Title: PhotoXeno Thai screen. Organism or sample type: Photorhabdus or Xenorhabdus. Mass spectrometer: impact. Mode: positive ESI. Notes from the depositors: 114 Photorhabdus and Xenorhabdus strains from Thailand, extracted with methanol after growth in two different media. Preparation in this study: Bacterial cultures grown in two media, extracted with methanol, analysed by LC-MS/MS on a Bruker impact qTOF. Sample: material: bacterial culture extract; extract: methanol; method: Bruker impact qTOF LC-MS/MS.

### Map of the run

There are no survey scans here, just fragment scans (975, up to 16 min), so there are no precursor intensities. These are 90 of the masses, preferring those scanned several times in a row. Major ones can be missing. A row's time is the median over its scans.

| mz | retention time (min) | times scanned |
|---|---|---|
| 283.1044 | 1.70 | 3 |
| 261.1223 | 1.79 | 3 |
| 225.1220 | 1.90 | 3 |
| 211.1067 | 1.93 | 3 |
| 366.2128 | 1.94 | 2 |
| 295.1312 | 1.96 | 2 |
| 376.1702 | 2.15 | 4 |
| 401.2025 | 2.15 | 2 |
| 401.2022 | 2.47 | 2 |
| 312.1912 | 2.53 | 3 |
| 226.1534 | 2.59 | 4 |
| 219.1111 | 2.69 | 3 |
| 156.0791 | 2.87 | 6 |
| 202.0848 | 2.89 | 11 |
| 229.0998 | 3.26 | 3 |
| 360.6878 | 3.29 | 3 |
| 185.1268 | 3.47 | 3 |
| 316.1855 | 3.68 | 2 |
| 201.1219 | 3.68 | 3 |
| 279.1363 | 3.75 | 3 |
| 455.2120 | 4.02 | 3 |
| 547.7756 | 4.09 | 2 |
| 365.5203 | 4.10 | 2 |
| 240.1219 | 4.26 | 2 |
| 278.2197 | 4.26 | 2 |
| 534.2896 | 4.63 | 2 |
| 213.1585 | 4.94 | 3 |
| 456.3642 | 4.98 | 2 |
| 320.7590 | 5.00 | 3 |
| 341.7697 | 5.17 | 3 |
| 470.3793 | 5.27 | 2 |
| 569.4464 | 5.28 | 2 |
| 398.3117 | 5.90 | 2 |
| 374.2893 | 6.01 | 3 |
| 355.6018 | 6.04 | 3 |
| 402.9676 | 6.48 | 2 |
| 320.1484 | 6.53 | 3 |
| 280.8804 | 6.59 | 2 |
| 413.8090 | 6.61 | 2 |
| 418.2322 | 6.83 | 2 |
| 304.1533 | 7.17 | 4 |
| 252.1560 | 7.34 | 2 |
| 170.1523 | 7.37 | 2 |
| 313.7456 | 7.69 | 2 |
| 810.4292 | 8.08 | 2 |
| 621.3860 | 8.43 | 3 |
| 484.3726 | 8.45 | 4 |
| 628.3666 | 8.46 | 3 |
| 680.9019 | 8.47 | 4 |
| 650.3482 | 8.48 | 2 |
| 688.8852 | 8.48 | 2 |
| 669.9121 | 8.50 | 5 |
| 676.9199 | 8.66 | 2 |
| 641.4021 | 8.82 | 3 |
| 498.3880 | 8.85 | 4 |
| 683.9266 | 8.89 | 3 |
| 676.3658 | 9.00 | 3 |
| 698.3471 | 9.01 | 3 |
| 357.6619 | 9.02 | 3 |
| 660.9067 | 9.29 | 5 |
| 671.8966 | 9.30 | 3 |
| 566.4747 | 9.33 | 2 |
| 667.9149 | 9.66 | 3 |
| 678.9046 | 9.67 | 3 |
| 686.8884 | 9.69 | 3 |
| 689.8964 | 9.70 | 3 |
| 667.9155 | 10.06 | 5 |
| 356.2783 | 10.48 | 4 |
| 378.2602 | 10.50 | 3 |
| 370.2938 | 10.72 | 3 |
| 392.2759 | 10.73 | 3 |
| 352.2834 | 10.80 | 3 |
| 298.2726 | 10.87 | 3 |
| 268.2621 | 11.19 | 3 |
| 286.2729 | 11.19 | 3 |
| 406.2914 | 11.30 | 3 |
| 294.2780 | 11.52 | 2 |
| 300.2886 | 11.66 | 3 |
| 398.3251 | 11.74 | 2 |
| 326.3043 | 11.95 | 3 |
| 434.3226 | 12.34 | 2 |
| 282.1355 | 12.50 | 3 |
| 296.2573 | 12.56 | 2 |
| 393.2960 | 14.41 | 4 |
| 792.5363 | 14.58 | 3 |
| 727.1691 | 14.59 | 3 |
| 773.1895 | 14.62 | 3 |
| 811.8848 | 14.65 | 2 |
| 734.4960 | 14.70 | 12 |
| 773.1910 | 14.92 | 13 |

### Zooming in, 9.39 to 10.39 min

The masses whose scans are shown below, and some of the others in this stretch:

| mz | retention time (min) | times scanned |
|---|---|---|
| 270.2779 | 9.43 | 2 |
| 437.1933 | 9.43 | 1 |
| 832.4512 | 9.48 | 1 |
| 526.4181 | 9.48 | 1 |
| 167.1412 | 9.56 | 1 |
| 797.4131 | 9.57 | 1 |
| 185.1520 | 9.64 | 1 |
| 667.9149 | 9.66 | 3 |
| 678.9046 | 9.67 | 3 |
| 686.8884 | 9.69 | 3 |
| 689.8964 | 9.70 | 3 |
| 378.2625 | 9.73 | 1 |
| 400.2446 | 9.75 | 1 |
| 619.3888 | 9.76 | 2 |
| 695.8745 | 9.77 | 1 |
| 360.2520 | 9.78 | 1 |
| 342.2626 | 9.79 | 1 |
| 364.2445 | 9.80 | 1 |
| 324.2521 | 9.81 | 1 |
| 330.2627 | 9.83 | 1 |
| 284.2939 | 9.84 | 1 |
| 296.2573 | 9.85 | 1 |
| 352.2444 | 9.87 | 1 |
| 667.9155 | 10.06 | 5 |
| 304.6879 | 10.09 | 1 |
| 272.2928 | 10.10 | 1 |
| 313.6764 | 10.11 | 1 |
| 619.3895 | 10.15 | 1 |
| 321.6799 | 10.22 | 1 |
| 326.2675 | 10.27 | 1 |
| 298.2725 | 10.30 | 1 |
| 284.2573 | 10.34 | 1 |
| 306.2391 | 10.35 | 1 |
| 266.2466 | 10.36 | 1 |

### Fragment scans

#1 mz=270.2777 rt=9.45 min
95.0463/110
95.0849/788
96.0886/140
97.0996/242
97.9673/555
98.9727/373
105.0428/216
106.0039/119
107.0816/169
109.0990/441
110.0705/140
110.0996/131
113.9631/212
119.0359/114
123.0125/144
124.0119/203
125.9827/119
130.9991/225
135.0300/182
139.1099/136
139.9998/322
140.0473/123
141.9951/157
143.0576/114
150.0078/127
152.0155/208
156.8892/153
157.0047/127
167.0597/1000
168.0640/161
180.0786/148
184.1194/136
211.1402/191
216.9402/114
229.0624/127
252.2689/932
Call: Ion formula probably C17H36NO+. Some main peaks are unassigned, so the spectrum may be mixed.

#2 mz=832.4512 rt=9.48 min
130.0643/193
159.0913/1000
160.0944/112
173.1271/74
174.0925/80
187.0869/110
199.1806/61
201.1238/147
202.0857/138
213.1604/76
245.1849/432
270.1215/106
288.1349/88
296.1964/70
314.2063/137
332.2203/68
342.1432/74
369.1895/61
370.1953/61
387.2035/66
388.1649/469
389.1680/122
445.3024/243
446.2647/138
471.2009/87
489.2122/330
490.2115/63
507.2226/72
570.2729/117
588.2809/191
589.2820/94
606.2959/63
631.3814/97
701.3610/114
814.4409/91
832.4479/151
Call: Ion formula probably C44H62N7O9+. Confidence 0.59.
Peaks:
  130.0643: C9H8N+
  159.0913: C10H11N2+
  173.1271: C8H17N2O2+
  187.0869: C11H11N2O+
  199.1806: C11H23N2O+
  202.0857: C12H12NO2+
  245.1849: C12H25N2O3+
  270.1215: C15H16N3O2+
  814.4409: C44H60N7O8+ (loss of H2O)
  832.4479: C44H62N7O9+ precursor

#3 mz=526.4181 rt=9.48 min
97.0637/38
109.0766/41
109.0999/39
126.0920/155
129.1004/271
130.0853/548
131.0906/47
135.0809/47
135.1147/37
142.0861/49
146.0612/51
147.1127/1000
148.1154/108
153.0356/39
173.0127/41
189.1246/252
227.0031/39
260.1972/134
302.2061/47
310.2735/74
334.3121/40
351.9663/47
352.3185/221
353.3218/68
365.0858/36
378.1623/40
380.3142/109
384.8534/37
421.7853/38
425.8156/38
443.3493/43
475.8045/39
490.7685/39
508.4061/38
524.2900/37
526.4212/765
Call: Ion formula probably C29H56N3O5+. Confidence 0.75.
Peaks:
  109.0766: C6H9N2+
  126.0920: C7H12NO+
  130.0853: C6H12NO2+
  135.0809: C9H11O+
  142.0861: C7H12NO2+
  147.1127: C6H15N2O2+
  302.2061: C14H28N3O4+
  310.2735: C19H36NO2+
  334.3121: C22H40NO+
  352.3185: C22H42NO2+
  526.4212: C29H56N3O5+ precursor

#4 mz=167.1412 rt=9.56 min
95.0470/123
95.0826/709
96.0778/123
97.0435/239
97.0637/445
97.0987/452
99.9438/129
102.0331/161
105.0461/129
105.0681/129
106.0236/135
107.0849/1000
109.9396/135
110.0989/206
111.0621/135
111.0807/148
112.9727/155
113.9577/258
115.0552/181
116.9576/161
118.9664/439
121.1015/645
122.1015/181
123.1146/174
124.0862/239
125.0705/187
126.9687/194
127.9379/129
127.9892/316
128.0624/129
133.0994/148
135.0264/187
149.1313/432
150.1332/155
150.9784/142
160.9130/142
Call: Composition C11H19O+; not identified further. Some main peaks are unassigned, so the spectrum may be mixed.

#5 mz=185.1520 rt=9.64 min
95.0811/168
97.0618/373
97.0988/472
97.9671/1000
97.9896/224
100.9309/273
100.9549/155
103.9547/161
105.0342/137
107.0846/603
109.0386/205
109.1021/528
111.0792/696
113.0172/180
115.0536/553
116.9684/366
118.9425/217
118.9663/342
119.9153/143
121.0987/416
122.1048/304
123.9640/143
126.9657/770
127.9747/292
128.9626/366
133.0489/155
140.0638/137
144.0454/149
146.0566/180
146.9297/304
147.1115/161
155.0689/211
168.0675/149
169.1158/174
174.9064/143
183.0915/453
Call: Ion formula probably C11H21O2+. Some main peaks are unassigned, so the spectrum may be mixed.

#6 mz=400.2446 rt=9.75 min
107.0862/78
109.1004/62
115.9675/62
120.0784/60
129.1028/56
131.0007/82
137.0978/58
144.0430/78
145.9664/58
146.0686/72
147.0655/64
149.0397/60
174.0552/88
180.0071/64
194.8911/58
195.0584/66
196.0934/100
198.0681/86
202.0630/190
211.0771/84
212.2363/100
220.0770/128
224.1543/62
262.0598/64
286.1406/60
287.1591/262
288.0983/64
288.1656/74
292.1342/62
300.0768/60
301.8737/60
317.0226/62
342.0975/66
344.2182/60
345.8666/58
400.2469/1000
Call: Composition C22H35NNaO4+; not identified further. This ion alone may not settle the call.

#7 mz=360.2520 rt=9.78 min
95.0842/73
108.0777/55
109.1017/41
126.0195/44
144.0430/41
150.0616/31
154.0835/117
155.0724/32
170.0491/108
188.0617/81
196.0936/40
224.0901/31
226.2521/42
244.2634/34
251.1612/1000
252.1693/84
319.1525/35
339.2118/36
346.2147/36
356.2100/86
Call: Ion formula probably C22H34NO3+. Confidence 0.66.
Peaks:
  95.0842: C7H11+
  109.1017: C8H13+
  126.0195: C5H4NO3+
  144.0430: C9H6NO+
  154.0835: C8H12NO2+
  251.1612: C15H23O3+

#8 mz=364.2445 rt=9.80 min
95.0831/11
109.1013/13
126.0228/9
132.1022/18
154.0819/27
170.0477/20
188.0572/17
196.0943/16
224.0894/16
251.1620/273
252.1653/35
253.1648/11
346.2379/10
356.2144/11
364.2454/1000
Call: Ion formula probably C19H35NNaO4+. Confidence 0.53.
Peaks:
  109.1013: C8H13+
  132.1022: C6H14NO2+
  154.0819: C6H13NNaO2+
  224.0894: C9H15NNaO4+
  364.2454: C19H35NNaO4+ precursor

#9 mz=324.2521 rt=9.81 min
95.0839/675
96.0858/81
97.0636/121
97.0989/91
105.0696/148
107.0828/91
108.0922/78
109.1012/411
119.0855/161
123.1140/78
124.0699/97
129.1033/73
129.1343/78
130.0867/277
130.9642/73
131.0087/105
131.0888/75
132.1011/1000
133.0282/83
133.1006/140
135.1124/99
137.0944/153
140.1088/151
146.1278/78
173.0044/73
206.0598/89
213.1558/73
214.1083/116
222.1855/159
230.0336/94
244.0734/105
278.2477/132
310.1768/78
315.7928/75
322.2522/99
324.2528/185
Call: Composition C19H34NO3+; not identified further. Confidence 0.99.
Peaks:
  95.0839: C7H11+
  97.0636: C6H9O+
  97.0989: C7H13+
  105.0696: C8H9+
  109.1012: C8H13+
  119.0855: C9H11+
  130.0867: C6H12NO2+
  132.1011: C6H14NO2+
  133.0282: C8H5O2+
  133.1006: C10H13+
  137.0944: C9H13O+
  222.1855: C14H24NO+
  278.2477: C18H32NO+ (loss of CH2O2)
  324.2528: C19H34NO3+ precursor

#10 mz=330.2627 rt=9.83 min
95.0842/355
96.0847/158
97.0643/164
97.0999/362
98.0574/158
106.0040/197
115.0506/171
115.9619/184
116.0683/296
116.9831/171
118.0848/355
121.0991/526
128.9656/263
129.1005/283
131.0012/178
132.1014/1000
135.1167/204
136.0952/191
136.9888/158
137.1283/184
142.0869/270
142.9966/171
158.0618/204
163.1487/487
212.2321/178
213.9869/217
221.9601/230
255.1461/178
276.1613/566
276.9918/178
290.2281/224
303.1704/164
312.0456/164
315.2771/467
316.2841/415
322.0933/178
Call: Ion formula probably C18H36NO4+.

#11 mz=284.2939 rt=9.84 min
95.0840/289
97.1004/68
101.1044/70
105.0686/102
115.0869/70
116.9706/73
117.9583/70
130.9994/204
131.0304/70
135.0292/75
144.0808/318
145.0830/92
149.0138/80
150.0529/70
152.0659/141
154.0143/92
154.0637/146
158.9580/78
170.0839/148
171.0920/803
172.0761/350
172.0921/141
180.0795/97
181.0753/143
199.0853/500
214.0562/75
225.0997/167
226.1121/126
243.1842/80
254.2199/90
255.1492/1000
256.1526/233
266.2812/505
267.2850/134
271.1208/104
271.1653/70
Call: Ion formula probably C18H38NO+. A better scan would help confirm this. Some main peaks are unassigned, so the spectrum may be mixed.

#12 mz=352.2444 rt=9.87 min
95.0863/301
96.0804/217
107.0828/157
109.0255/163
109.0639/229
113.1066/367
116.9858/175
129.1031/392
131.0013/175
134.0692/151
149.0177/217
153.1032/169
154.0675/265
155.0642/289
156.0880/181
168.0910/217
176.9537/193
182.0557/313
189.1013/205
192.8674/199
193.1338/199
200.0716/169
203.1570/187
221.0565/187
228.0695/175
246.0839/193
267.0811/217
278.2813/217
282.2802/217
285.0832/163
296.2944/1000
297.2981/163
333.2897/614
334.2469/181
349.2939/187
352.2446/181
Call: Ion formula probably C18H35NNaO4+. This ion alone may not settle the call. Some main peaks are unassigned, so the spectrum may be mixed.

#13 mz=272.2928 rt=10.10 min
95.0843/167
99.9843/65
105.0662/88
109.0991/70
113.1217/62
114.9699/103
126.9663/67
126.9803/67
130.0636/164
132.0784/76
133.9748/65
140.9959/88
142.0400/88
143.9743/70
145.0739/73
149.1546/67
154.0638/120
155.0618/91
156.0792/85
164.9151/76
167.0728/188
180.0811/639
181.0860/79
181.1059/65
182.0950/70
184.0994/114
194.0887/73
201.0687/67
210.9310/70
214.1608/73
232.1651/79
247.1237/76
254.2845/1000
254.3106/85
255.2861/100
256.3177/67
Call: Ion formula probably C17H38NO+. Some main peaks are unassigned, so the spectrum may be mixed.

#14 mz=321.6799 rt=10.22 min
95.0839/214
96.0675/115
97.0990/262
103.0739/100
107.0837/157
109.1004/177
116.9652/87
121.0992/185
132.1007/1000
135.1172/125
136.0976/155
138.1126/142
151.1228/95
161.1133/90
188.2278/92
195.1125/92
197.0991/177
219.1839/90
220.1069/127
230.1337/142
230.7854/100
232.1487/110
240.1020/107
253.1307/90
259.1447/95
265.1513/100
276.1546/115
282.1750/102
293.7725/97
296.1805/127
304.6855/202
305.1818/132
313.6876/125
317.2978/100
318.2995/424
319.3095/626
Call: Low-mass fragments fit 97.0990 C7H13+. Formula: undetermined. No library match.

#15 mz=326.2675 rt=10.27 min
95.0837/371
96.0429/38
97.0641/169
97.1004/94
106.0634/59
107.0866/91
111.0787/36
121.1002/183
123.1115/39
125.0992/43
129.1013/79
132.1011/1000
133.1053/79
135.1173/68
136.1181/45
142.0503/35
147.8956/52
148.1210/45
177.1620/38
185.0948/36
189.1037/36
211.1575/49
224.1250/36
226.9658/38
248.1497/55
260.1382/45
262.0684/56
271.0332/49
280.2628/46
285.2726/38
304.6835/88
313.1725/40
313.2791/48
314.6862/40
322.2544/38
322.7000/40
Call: Ion formula probably C19H36NO3+. A better scan would help confirm this. Confidence 0.85.
Peaks:
  95.0837: C7H11+
  97.0641: C6H9O+
  97.1004: C7H13+
  106.0634: C7H8N+
  107.0866: C8H11+
  121.1002: C9H13+
  132.1011: C6H14NO2+
  135.1173: C10H15+
  280.2628: C18H34NO+ (loss of CH2O2)

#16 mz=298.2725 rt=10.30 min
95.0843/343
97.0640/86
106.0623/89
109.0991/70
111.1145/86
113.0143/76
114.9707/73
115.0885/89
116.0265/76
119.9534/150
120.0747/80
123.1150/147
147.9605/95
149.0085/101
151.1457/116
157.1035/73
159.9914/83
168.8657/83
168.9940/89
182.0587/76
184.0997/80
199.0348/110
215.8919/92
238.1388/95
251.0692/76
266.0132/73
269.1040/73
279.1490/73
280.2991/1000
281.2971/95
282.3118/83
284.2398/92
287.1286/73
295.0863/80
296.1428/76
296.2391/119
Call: Ion formula probably C18H36NO2+. Some main peaks are unassigned, so the spectrum may be mixed.

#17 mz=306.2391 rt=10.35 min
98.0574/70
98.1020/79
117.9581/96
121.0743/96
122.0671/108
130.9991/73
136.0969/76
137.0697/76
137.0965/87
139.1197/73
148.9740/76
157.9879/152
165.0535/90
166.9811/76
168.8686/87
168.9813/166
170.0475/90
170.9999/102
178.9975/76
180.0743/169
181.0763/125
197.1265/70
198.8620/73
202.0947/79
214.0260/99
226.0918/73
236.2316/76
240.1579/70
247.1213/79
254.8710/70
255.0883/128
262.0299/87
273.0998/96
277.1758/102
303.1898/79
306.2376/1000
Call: Ion formula probably C19H32NO2+. A better scan would help confirm this.

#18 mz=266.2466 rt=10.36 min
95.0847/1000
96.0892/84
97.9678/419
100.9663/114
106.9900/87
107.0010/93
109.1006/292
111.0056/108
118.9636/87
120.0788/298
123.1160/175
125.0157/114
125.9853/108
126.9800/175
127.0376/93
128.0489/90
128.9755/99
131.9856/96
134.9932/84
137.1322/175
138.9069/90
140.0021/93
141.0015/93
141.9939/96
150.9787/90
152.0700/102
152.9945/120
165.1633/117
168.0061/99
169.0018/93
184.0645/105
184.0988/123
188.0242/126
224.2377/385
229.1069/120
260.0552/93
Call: Ion formula probably C17H32NO+. Confidence 0.58.
Peaks:
  95.0847: C7H11+
  109.1006: C8H13+
  120.0788: C8H10N+
  123.1160: C9H15+
  137.1322: C10H17+
  165.1633: C12H21+
  224.2377: C15H30N+ (loss of C2H2O)

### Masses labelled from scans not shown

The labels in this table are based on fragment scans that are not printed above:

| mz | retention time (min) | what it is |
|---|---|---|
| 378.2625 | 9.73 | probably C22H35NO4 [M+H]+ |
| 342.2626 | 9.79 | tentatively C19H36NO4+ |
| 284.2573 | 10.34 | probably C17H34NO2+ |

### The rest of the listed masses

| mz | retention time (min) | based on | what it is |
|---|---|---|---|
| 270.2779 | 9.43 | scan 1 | tentatively C17H36NO+ (the spectrum may be mixed) |
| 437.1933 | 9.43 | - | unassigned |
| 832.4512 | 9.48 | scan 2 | tentatively C44H62N7O9+ |
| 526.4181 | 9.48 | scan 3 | tentatively C29H56N3O5+ |
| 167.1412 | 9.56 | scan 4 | probably C11H19O+ (the spectrum may be mixed) |
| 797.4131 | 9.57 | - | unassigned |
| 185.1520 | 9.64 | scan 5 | tentatively C11H21O2+ (the spectrum may be mixed) |
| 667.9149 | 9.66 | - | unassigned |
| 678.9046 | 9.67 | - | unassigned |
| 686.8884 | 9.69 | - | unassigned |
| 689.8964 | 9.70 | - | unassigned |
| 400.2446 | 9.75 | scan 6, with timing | probably [M+Na]+ of the molecule that gives 378.2625 (C22H35NO4) |
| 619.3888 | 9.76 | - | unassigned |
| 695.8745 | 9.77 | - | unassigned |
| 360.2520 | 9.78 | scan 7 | tentatively C22H34NO3+ |
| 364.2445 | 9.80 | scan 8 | tentatively C19H35NNaO4+ |
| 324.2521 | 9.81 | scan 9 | C19H34NO3+ |
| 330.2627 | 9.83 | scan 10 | tentatively C18H36NO4+ |
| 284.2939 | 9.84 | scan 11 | tentatively C18H38NO+ (the spectrum may be mixed) |
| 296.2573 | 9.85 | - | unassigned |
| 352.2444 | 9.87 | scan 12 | tentatively C18H35NNaO4+ (the spectrum may be mixed) |
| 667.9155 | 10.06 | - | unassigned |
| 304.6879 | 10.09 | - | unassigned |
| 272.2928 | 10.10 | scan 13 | tentatively C17H38NO+ (the spectrum may be mixed) |
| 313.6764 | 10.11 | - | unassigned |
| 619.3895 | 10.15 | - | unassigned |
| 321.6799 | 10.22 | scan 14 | unassigned |
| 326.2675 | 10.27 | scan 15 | tentatively C19H36NO3+ |
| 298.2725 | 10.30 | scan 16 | tentatively C18H36NO2+ (the spectrum may be mixed) |
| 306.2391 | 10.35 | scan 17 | tentatively C19H32NO2+ |
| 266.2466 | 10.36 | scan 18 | tentatively C17H32NO+ |

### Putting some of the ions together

- At 9.73 min, 2 masses probably come from one molecule, C22H35NO4: 378.2625 [M+H]+ and 400.2446 [M+Na]+.